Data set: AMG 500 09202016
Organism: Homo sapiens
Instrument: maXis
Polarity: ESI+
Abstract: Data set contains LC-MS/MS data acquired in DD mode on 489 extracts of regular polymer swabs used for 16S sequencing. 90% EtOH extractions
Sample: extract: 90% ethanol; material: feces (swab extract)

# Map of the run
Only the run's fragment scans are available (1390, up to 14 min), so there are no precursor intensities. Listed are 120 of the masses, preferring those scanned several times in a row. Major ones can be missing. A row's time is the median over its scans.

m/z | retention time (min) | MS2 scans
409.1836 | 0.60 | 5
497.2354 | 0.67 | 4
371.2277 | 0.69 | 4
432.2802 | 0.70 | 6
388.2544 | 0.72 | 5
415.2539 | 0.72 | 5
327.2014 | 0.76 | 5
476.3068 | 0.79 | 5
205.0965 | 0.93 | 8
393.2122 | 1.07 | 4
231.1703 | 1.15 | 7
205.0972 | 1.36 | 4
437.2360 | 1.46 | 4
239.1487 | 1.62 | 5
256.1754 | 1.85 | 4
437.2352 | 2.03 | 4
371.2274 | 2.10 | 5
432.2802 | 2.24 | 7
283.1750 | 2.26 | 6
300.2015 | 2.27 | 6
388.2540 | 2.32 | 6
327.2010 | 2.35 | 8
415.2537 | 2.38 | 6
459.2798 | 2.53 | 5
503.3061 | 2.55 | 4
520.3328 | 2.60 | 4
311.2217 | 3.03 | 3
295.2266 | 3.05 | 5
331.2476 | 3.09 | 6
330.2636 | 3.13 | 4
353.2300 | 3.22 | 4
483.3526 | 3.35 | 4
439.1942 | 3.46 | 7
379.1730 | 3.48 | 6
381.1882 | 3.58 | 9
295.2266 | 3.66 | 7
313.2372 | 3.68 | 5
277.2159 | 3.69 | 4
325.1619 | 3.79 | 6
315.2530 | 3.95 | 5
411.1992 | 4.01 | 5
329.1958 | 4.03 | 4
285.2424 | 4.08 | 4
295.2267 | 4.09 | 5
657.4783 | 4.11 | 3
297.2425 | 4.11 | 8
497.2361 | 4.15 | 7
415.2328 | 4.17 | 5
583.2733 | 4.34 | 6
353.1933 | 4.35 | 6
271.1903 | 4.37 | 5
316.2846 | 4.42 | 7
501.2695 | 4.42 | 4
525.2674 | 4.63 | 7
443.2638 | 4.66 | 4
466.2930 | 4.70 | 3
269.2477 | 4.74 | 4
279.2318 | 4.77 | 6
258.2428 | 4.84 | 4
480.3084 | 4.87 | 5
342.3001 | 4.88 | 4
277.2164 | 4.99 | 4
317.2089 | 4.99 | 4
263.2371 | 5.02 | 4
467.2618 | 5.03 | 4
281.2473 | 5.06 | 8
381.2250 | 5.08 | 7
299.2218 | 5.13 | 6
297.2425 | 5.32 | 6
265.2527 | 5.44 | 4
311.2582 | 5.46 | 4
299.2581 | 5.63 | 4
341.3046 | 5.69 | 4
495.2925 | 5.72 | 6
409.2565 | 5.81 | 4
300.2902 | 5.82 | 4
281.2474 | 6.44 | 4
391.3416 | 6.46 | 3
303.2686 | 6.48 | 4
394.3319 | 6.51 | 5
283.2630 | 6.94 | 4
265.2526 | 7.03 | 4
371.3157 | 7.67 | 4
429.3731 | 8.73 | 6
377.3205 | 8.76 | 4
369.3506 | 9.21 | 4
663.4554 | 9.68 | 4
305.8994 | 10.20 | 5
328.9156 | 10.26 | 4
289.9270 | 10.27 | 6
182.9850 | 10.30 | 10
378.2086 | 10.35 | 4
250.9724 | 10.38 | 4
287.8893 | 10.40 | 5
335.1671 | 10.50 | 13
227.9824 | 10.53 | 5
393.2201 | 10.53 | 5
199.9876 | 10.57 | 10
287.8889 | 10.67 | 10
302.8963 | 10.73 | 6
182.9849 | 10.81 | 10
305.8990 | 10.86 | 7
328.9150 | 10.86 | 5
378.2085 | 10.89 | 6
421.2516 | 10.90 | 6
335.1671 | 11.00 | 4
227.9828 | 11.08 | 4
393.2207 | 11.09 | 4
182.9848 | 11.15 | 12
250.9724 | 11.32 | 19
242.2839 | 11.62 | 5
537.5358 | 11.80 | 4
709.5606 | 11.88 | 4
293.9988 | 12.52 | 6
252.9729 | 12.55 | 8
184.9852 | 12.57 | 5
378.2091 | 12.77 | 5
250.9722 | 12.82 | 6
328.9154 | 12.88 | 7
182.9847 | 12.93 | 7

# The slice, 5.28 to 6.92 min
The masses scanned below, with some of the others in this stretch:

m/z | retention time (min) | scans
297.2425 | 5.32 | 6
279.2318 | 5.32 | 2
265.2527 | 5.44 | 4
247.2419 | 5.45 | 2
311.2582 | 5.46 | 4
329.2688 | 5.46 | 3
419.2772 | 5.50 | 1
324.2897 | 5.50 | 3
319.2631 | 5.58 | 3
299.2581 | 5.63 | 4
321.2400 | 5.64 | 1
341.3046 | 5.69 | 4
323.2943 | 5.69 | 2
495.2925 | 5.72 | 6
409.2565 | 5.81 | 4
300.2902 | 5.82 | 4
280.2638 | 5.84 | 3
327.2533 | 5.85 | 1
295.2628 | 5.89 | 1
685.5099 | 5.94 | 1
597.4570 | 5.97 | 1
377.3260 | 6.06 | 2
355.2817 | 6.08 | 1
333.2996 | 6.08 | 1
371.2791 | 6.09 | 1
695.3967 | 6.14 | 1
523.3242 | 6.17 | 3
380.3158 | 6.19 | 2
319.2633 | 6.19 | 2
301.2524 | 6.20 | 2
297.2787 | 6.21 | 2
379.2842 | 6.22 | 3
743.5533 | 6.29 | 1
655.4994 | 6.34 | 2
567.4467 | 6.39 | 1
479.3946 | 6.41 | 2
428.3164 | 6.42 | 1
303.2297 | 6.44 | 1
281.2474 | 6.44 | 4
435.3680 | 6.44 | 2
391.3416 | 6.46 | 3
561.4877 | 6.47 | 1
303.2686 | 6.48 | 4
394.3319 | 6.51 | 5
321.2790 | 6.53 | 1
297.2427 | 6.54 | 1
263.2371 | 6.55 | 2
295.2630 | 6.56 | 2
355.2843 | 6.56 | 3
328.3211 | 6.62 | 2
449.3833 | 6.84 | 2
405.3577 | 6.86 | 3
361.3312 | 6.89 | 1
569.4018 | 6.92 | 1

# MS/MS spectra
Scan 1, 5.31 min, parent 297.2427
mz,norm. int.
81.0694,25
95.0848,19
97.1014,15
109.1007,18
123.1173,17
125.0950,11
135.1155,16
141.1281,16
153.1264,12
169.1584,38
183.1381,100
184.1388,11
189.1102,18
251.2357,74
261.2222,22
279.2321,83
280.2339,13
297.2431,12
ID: C18H33O3+; most likely C18H32O3 as [M+H]+. No structure assigned. (p = 0.83).
Peaks:
  297.2431: precursor
  251.2357: C17H31O+ loss of CH2O2
  183.1381: C11H19O2+
  169.1584: C11H21O+
  153.1264: C10H17O+
  135.1155: C10H15+
  125.0950: C8H13O+
  109.1007: C8H13+
  97.1014: C7H13+
  95.0848: C7H11+
  81.0694: C6H9+

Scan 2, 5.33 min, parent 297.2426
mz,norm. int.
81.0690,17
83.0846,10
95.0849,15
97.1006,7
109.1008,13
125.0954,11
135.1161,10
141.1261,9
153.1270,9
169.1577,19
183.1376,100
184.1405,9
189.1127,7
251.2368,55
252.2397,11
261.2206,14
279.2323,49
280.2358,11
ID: C18H33O3+; most likely C18H32O3 as [M+H]+. No structure assigned. (p = 0.83).
Peaks:
  261.2206: C18H29O+ loss of 2 H2O
  251.2368: C17H31O+ loss of CH2O2
  183.1376: C11H19O2+
  169.1577: C11H21O+
  153.1270: C10H17O+
  141.1261: C9H17O+
  135.1161: C10H15+
  125.0954: C8H13O+
  109.1008: C8H13+
  97.1006: C7H13+
  95.0849: C7H11+
  83.0846: C6H11+
  81.0690: C6H9+

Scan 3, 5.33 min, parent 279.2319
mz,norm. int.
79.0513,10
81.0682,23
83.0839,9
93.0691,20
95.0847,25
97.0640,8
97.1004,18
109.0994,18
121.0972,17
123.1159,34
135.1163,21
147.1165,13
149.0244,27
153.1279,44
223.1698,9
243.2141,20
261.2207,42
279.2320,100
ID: Comes out with scan 1, and the two masses fit one molecule, C18H32O3, as [M+H]+ there and [M+H-H2O]+ here. So this ion is probably C18H31O2+.

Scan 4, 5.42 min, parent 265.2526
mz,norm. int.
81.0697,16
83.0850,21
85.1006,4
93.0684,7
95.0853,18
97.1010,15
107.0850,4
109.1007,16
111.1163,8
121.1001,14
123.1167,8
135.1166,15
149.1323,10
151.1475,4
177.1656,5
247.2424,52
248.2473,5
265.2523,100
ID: Composition C18H33O+; not identified further. (p = 1.00).
Peaks:
  265.2523: precursor
  151.1475: C11H19+
  149.1323: C11H17+
  135.1166: C10H15+
  123.1167: C9H15+
  121.1001: C9H13+
  111.1163: C8H15+
  109.1007: C8H13+
  107.0850: C8H11+
  97.1010: C7H13+
  95.0853: C7H11+
  85.1006: C6H13+
  83.0850: C6H11+
  81.0697: C6H9+

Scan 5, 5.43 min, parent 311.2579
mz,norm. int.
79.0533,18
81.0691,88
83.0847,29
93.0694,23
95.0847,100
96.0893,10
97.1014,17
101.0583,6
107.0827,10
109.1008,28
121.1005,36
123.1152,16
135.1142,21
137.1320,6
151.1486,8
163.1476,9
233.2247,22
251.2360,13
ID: Composition C19H35O3+; not identified further. (p = 1.00).
Peaks:
  251.2360: C17H31O+ loss of C2H4O2
  233.2247: C17H29+ loss of C2H6O3
  163.1476: C12H19+
  137.1320: C10H17+
  121.1005: C9H13+
  109.1008: C8H13+
  101.0583: C5H9O2+
  97.1014: C7H13+
  95.0847: C7H11+
  93.0694: C7H9+
  83.0847: C6H11+
  81.0691: C6H9+
  79.0533: C6H7+

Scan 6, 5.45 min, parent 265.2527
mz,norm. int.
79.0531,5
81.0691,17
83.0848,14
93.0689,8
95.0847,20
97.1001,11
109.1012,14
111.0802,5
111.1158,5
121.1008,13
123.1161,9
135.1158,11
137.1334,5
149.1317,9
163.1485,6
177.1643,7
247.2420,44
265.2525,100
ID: Composition C18H33O+; not identified further. (p = 1.00).
Peaks:
  265.2525: precursor
  149.1317: C11H17+
  135.1158: C10H15+
  123.1161: C9H15+
  121.1008: C9H13+
  111.1158: C8H15+
  111.0802: C7H11O+
  109.1012: C8H13+
  97.1001: C7H13+
  95.0847: C7H11+
  93.0689: C7H9+
  83.0848: C6H11+
  81.0691: C6H9+
  79.0531: C6H7+

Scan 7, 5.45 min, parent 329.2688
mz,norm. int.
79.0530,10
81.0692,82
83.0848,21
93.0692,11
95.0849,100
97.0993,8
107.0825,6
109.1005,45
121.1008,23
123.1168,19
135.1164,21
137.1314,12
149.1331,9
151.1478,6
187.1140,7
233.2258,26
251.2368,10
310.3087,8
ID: Tentatively Avocadene 1-acetate, C=CCCCCCCCCCCCC(O)CC(O)COC(C)=O or a related isomer (C19H36O4, [M+H]+). (p = 0.67).
Peaks:
  251.2368: C17H31O+ loss of C2H6O3
  233.2258: C17H29+
  151.1478: C11H19+
  137.1314: C10H17+
  135.1164: C10H15+
  123.1168: C9H15+
  121.1008: C9H13+
  109.1005: C8H13+
  95.0849: C7H11+
  93.0692: C7H9+
  83.0848: C6H11+
  81.0692: C6H9+
  79.0530: C6H7+

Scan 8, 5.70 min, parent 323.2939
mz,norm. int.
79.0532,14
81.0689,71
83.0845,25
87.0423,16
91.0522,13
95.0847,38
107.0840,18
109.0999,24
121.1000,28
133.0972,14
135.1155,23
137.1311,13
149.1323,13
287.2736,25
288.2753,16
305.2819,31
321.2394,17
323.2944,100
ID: Composition C21H39O2+; not identified further. (p = 0.99).
Peaks:
  323.2944: precursor
  305.2819: C21H37O+ loss of H2O
  149.1323: C11H17+
  137.1311: C10H17+
  135.1155: C10H15+
  121.1000: C9H13+
  109.0999: C8H13+
  95.0847: C7H11+
  83.0845: C6H11+
  81.0689: C6H9+
  79.0532: C6H7+

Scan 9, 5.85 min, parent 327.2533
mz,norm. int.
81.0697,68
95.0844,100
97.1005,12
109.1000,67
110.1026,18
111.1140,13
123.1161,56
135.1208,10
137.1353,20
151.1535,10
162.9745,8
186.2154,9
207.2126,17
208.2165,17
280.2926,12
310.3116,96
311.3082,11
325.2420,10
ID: Composition C19H35O4+; not identified further. (p = 0.94).
Peaks:
  123.1161: C9H15+
  109.1000: C8H13+
  97.1005: C7H13+
  95.0844: C7H11+
  81.0697: C6H9+

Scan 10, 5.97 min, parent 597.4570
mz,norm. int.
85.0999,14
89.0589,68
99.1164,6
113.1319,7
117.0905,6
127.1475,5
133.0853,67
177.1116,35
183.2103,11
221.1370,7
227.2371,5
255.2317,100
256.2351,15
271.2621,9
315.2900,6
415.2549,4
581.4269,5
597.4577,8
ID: C31H65O10+; most likely C31H64O10 as [M+H]+. No structure assigned. (p = 0.91).
Peaks:
  597.4577: precursor
  271.2621: C17H35O2+
  255.2317: C16H31O2+
  221.1370: C10H21O5+
  183.2103: C13H27+
  177.1116: C8H17O4+
  133.0853: C6H13O3+
  127.1475: C9H19+
  117.0905: C6H13O2+
  113.1319: C8H17+
  99.1164: C7H15+
  89.0589: C4H9O2+
  85.0999: C6H13+
Structure candidates for C31H64O10 [M+H]+, most likely first:
  0.19 CCCCCCCCCCCCCOCCOCCOCCOCCOCCOCCOCCOCCOCCO
  0.05 CC(C)CCCCCCCCCCOCCOCCOCCOCCOCCOCCOCCOCCOCCO
  0.04 CCCCCCCCCCC(C)COCCOCCOCCOCCOCCOCCOCCOCCOCCO
  0.72 not listed

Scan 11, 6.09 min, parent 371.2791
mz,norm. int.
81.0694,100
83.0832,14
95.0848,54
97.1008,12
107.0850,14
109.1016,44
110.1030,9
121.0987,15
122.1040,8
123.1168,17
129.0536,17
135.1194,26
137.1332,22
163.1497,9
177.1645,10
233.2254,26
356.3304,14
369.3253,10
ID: Composition C21H39O5+; not identified further. (p = 0.93).
Peaks:
  233.2254: C17H29+
  129.0536: C6H9O3+
  123.1168: C9H15+
  109.1016: C8H13+
  107.0850: C8H11+
  97.1008: C7H13+
  95.0848: C7H11+
  81.0694: C6H9+

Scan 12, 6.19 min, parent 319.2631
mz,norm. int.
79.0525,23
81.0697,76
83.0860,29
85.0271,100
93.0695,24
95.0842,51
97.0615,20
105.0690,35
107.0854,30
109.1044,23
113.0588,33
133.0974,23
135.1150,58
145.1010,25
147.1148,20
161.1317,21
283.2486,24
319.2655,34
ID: Composition C21H35O2+; not identified further. A better scan would help confirm this. (p = 0.96).
Peaks:
  319.2655: precursor
  161.1317: C12H17+
  145.1010: C11H13+
  113.0588: C6H9O2+
  107.0854: C8H11+
  105.0690: C8H9+
  95.0842: C7H11+
  93.0695: C7H9+
  85.0271: C4H5O2+
  83.0860: C6H11+
  81.0697: C6H9+
Structure candidates for C21H34O2 [M+H]+, most likely first:
  0.30 3alpha-hydroxy-5alpha-pregnan-20-one, CC(=O)C1CCC2C3CCC4CC(O)CCC4(C)C3CCC12C
  0.12 COC1CCC2C3CCC4CC(=O)C(C)CC4(C)C3CCC12C
  0.07 5alpha-pregnan-20beta-ol-3-one, CC(O)C1CCC2C3CCC4CC(=O)CCC4(C)C3CCC12C
  0.05 Methasterone, CC1CC2(C)C(CCC3C2CCC2(C)C3CCC2(C)O)CC1=O
  0.46 not listed

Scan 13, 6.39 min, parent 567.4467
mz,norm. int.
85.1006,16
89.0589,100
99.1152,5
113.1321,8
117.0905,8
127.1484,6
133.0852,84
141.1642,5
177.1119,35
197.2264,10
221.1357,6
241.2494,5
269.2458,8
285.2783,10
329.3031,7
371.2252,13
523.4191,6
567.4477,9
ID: C30H63O9+; most likely C30H62O9 as [M+H]+. No structure assigned. (p = 0.95). Class: Organooxygen compounds.
Peaks:
  567.4477: precursor
  523.4191: C28H59O8+ loss of C2H4O
  371.2252: C16H35O9+
  329.3031: C20H41O3+
  285.2783: C18H37O2+
  269.2458: C17H33O2+
  197.2264: C14H29+
  177.1119: C8H17O4+
  141.1642: C10H21+
  133.0852: C6H13O3+
  127.1484: C9H19+
  117.0905: C6H13O2+
  113.1321: C8H17+
  89.0589: C4H9O2+
  85.1006: C6H13+
Structure candidates for C30H62O9 [M+H]+, most likely first:
  0.49 CCCCCCCCCCCCCCOCCOCCOCCOCCOCCOCCOCCOCCO
  0.51 not listed

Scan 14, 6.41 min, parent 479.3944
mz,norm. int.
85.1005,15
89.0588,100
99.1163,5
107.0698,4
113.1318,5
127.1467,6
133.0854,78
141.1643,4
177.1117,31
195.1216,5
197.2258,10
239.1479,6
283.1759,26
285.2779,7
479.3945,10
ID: C26H55O7+; most likely C26H54O7 as [M+H]+. No structure assigned. (p = 0.99).
Peaks:
  479.3945: precursor
  285.2779: C18H37O2+
  239.1479: C10H23O6+
  197.2258: C14H29+
  195.1216: C8H19O5+
  127.1467: C9H19+
  113.1318: C8H17+
  107.0698: C4H11O3+
  99.1163: C7H15+
  85.1005: C6H13+
Structure candidates for C26H54O7 [M+H]+, most likely first:
  0.47 3,6,9,12,15,18-Hexaoxadotriacontan-1-ol, CCCCCCCCCCCCCCOCCOCCOCCOCCOCCOCCO
  0.53 not listed

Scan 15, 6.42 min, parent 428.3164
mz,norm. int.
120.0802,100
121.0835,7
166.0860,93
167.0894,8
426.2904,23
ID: [M+H]+ of FA 18:2 amide of phenylalanine, C27H41NO3; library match, given at the level the spectrum supports.
Peaks:
  166.0860: C9H12NO2+
  120.0802: C8H10N+

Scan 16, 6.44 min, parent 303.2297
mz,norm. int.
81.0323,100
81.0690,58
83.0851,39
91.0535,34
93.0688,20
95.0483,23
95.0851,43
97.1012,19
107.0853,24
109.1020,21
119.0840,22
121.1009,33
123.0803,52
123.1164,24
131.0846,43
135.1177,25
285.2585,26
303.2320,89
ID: Small ions: 131.0846 C10H11+, 123.1164 C9H15+, 123.0803 C8H11O+, 121.1009 C9H13+, 107.0853 C8H11+, 97.1012 C7H13+, 95.0851 C7H11+, 93.0688 C7H9+, 91.0535 C7H7+, 83.0851 C6H11+, 81.0690 C6H9+. Possible markers: 91.0535 (benzyl or tropylium).

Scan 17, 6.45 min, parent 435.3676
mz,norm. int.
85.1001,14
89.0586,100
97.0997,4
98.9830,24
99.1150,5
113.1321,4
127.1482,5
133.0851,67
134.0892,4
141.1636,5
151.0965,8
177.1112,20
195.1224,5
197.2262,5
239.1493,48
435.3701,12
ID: C24H51O6+; most likely C24H50O6 as [M+H]+. No structure assigned. (p = 0.98).
Peaks:
  435.3701: precursor
  197.2262: C14H29+
  195.1224: C8H19O5+
  151.0965: C6H15O4+
  141.1636: C10H21+
  127.1482: C9H19+
  113.1321: C8H17+
  85.1001: C6H13+
Structure candidates for C24H50O6 [M+H]+, most likely first:
  0.47 CCCCCCCCCCCCCCOCCOCCOCCOCCOCCO
  0.53 not listed

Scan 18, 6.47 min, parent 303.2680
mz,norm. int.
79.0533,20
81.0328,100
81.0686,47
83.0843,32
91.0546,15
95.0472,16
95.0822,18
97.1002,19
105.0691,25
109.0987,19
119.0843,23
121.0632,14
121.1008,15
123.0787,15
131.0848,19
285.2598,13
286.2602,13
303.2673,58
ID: Composition C21H35O+; not identified further. (p = 1.00).
Peaks:
  303.2673: precursor
  131.0848: C10H11+
  121.1008: C9H13+
  119.0843: C9H11+
  105.0691: C8H9+
  97.1002: C7H13+
  91.0546: C7H7+
  83.0843: C6H11+
  81.0686: C6H9+
  81.0328: C5H5O+
  79.0533: C6H7+
Structure candidates for C21H34O [M+H]+, most likely first:
  0.11 2-[(8Z,11Z)-heptadeca-8,11-dienyl]furan, CCCCCC=CCC=CCCCCCCCc1ccco1
  0.89 not listed

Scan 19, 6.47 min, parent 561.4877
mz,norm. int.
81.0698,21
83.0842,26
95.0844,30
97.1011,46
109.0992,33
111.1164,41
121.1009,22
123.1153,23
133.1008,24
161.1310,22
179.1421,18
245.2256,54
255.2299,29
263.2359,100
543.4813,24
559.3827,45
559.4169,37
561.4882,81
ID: Composition C36H65O4+; not identified further. (p = 1.00).
Peaks:
  561.4882: precursor
  263.2359: C18H31O+
  255.2299: C16H31O2+
  245.2256: C18H29+
  179.1421: C12H19O+
  161.1310: C12H17+
  133.1008: C10H13+
  123.1153: C9H15+
  121.1009: C9H13+
  111.1164: C8H15+
  97.1011: C7H13+
  95.0844: C7H11+
  83.0842: C6H11+
  81.0698: C6H9+

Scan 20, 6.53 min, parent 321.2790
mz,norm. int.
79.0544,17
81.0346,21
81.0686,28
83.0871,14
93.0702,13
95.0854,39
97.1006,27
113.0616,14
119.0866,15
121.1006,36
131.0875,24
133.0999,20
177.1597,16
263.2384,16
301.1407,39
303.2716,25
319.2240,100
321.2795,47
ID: Composition C21H37O2+; not identified further.

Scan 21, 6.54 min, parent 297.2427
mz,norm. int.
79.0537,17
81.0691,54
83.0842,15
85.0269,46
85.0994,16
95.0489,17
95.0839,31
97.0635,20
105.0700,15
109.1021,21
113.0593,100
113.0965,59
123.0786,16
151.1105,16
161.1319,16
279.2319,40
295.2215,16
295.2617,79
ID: Composition C18H33O3+; not identified further. (p = 1.00).
Peaks:
  161.1319: C12H17+
  151.1105: C10H15O+
  113.0965: C7H13O+
  113.0593: C6H9O2+
  105.0700: C8H9+
  97.0635: C6H9O+
  95.0489: C6H7O+
  83.0842: C6H11+
  81.0691: C6H9+
  79.0537: C6H7+

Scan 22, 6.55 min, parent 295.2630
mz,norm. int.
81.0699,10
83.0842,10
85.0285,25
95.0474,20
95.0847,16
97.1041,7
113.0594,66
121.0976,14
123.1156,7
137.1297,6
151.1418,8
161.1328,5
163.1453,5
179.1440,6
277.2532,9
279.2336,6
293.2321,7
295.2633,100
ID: Composition C19H35O2+; not identified further. (p = 0.99).
Peaks:
  295.2633: precursor
  123.1156: C9H15+
  113.0594: C6H9O2+
  95.0847: C7H11+
  85.0285: C4H5O2+
  83.0842: C6H11+
  81.0699: C6H9+
Structure candidates for C19H34O2 [M+H]+, most likely first:
  0.14 butan-2-yl (2E,4E)-3,7,11-trimethyldodeca-2,4-dienoate, CCC(C)OC(=O)C=C(C)C=CCC(C)CCCC(C)C
  0.11 [(2E)-3,7-dimethylocta-2,6-dienyl] nonanoate, CCCCCCCCC(=O)OCC=C(C)CCC=C(C)C
  0.10 2-methylpropyl (2E,4E)-3,7,11-trimethyldodeca-2,4-dienoate, CC(C=CCC(C)CCCC(C)C)=CC(=O)OCC(C)C
  0.04 propan-2-yl 3,8,12-trimethyltrideca-2,4-dienoate, CC(C=CCCC(C)CCCC(C)C)=CC(=O)OC(C)C
  0.04 tert-butyl (2E,4E)-3,7,11-trimethyldodeca-2,4-dienoate, CC(C=CCC(C)CCCC(C)C)=CC(=O)OC(C)(C)C
  0.57 not listed

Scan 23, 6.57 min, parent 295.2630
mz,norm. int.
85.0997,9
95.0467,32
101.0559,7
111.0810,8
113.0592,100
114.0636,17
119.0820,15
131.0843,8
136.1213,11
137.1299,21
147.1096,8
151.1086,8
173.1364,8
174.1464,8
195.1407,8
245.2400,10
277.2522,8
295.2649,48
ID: Composition C19H35O2+; not identified further. (p = 0.96).
Peaks:
  295.2649: precursor
  277.2522: C19H33O+ loss of H2O
  131.0843: C10H11+
  113.0592: C6H9O2+

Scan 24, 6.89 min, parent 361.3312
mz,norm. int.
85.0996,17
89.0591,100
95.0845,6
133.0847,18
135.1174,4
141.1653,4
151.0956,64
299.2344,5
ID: Tentatively 2-[2-(2-pentadecoxyethoxy)ethoxy]ethanol, CCCCCCCCCCCCCCCOCCOCCOCCO or a related isomer (C21H44O4, [M+H]+). (p = 0.62). Class: Organooxygen compounds. A better scan would help confirm this.
Peaks:
  151.0956: C6H15O4+
  95.0845: C7H11+

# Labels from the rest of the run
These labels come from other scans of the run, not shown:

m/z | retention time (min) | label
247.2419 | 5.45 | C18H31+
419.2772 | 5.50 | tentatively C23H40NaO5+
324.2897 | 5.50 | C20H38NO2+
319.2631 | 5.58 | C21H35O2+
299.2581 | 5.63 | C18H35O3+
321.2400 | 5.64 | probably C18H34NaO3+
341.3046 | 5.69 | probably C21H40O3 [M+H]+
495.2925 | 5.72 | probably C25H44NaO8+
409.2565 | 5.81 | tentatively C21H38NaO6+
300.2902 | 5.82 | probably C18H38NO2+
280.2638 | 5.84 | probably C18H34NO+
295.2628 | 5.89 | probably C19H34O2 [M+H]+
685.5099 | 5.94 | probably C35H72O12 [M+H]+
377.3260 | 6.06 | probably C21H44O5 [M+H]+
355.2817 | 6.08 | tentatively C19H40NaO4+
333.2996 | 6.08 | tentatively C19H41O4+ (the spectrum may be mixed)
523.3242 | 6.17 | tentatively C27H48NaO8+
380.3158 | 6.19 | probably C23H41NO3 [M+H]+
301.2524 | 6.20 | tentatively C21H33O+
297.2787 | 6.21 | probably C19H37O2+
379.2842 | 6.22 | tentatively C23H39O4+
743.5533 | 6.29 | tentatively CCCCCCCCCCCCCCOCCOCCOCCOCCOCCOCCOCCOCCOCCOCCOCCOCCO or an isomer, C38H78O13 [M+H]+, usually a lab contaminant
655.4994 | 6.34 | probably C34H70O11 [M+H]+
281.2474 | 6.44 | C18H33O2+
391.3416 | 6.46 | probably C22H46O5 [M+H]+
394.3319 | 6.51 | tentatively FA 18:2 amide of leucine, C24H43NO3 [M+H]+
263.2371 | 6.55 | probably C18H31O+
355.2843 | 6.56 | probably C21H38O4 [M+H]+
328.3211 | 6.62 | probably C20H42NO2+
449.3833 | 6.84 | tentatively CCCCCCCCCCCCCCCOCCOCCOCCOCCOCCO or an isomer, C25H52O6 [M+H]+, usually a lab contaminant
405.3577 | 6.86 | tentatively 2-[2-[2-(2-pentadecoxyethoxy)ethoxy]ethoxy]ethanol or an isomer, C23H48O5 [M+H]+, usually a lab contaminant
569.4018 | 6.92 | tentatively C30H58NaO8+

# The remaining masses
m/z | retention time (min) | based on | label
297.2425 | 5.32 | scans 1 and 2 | probably C18H32O3 [M+H]+
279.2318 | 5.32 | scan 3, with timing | probably [M+H-H2O]+ of the molecule that gives 297.2425 (C18H32O3)
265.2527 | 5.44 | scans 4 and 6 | C18H33O+
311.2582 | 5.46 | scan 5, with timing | probably [M+H-H2O]+ of the molecule that gives 329.2688 (tentatively Avocadene 1-acetate or an isomer)
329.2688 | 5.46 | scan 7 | tentatively Avocadene 1-acetate or an isomer, C19H36O4 [M+H]+
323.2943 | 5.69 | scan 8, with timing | probably [M+H-H2O]+ of the molecule that gives 341.3046 (C21H40O3)
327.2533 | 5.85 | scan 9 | C19H35O4+
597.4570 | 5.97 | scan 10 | probably C31H64O10 [M+H]+
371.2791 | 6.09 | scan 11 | C21H39O5+
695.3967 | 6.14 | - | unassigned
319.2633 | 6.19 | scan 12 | probably C21H35O2+
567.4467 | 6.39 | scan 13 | probably C30H62O9 [M+H]+
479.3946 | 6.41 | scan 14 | probably C26H54O7 [M+H]+
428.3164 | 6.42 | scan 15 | putatively FA 18:2 amide of phenylalanine, C27H41NO3 [M+H]+
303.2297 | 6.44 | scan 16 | unassigned
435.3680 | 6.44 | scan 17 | probably C24H50O6 [M+H]+
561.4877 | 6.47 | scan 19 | C36H65O4+
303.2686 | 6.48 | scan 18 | C21H35O+
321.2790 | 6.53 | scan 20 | probably C21H37O2+
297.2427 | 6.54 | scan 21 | C18H33O3+
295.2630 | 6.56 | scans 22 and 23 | C19H35O2+
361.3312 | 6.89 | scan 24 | tentatively 2-[2-(2-pentadecoxyethoxy)ethoxy]ethanol or an isomer, C21H44O4 [M+H]+, usually a lab contaminant

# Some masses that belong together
- At 5.32 min, 2 masses probably come from one molecule, C18H32O3: 297.2425 [M+H]+ and 279.2318 [M+H-H2O]+.
- At 5.46 min, 2 masses probably come from one molecule, tentatively Avocadene 1-acetate or an isomer (C19H36O4): 329.2688 [M+H]+ and 311.2582 [M+H-H2O]+.
- At 5.69 min, 2 masses probably come from one molecule, C21H40O3: 341.3046 [M+H]+ and 323.2943 [M+H-H2O]+.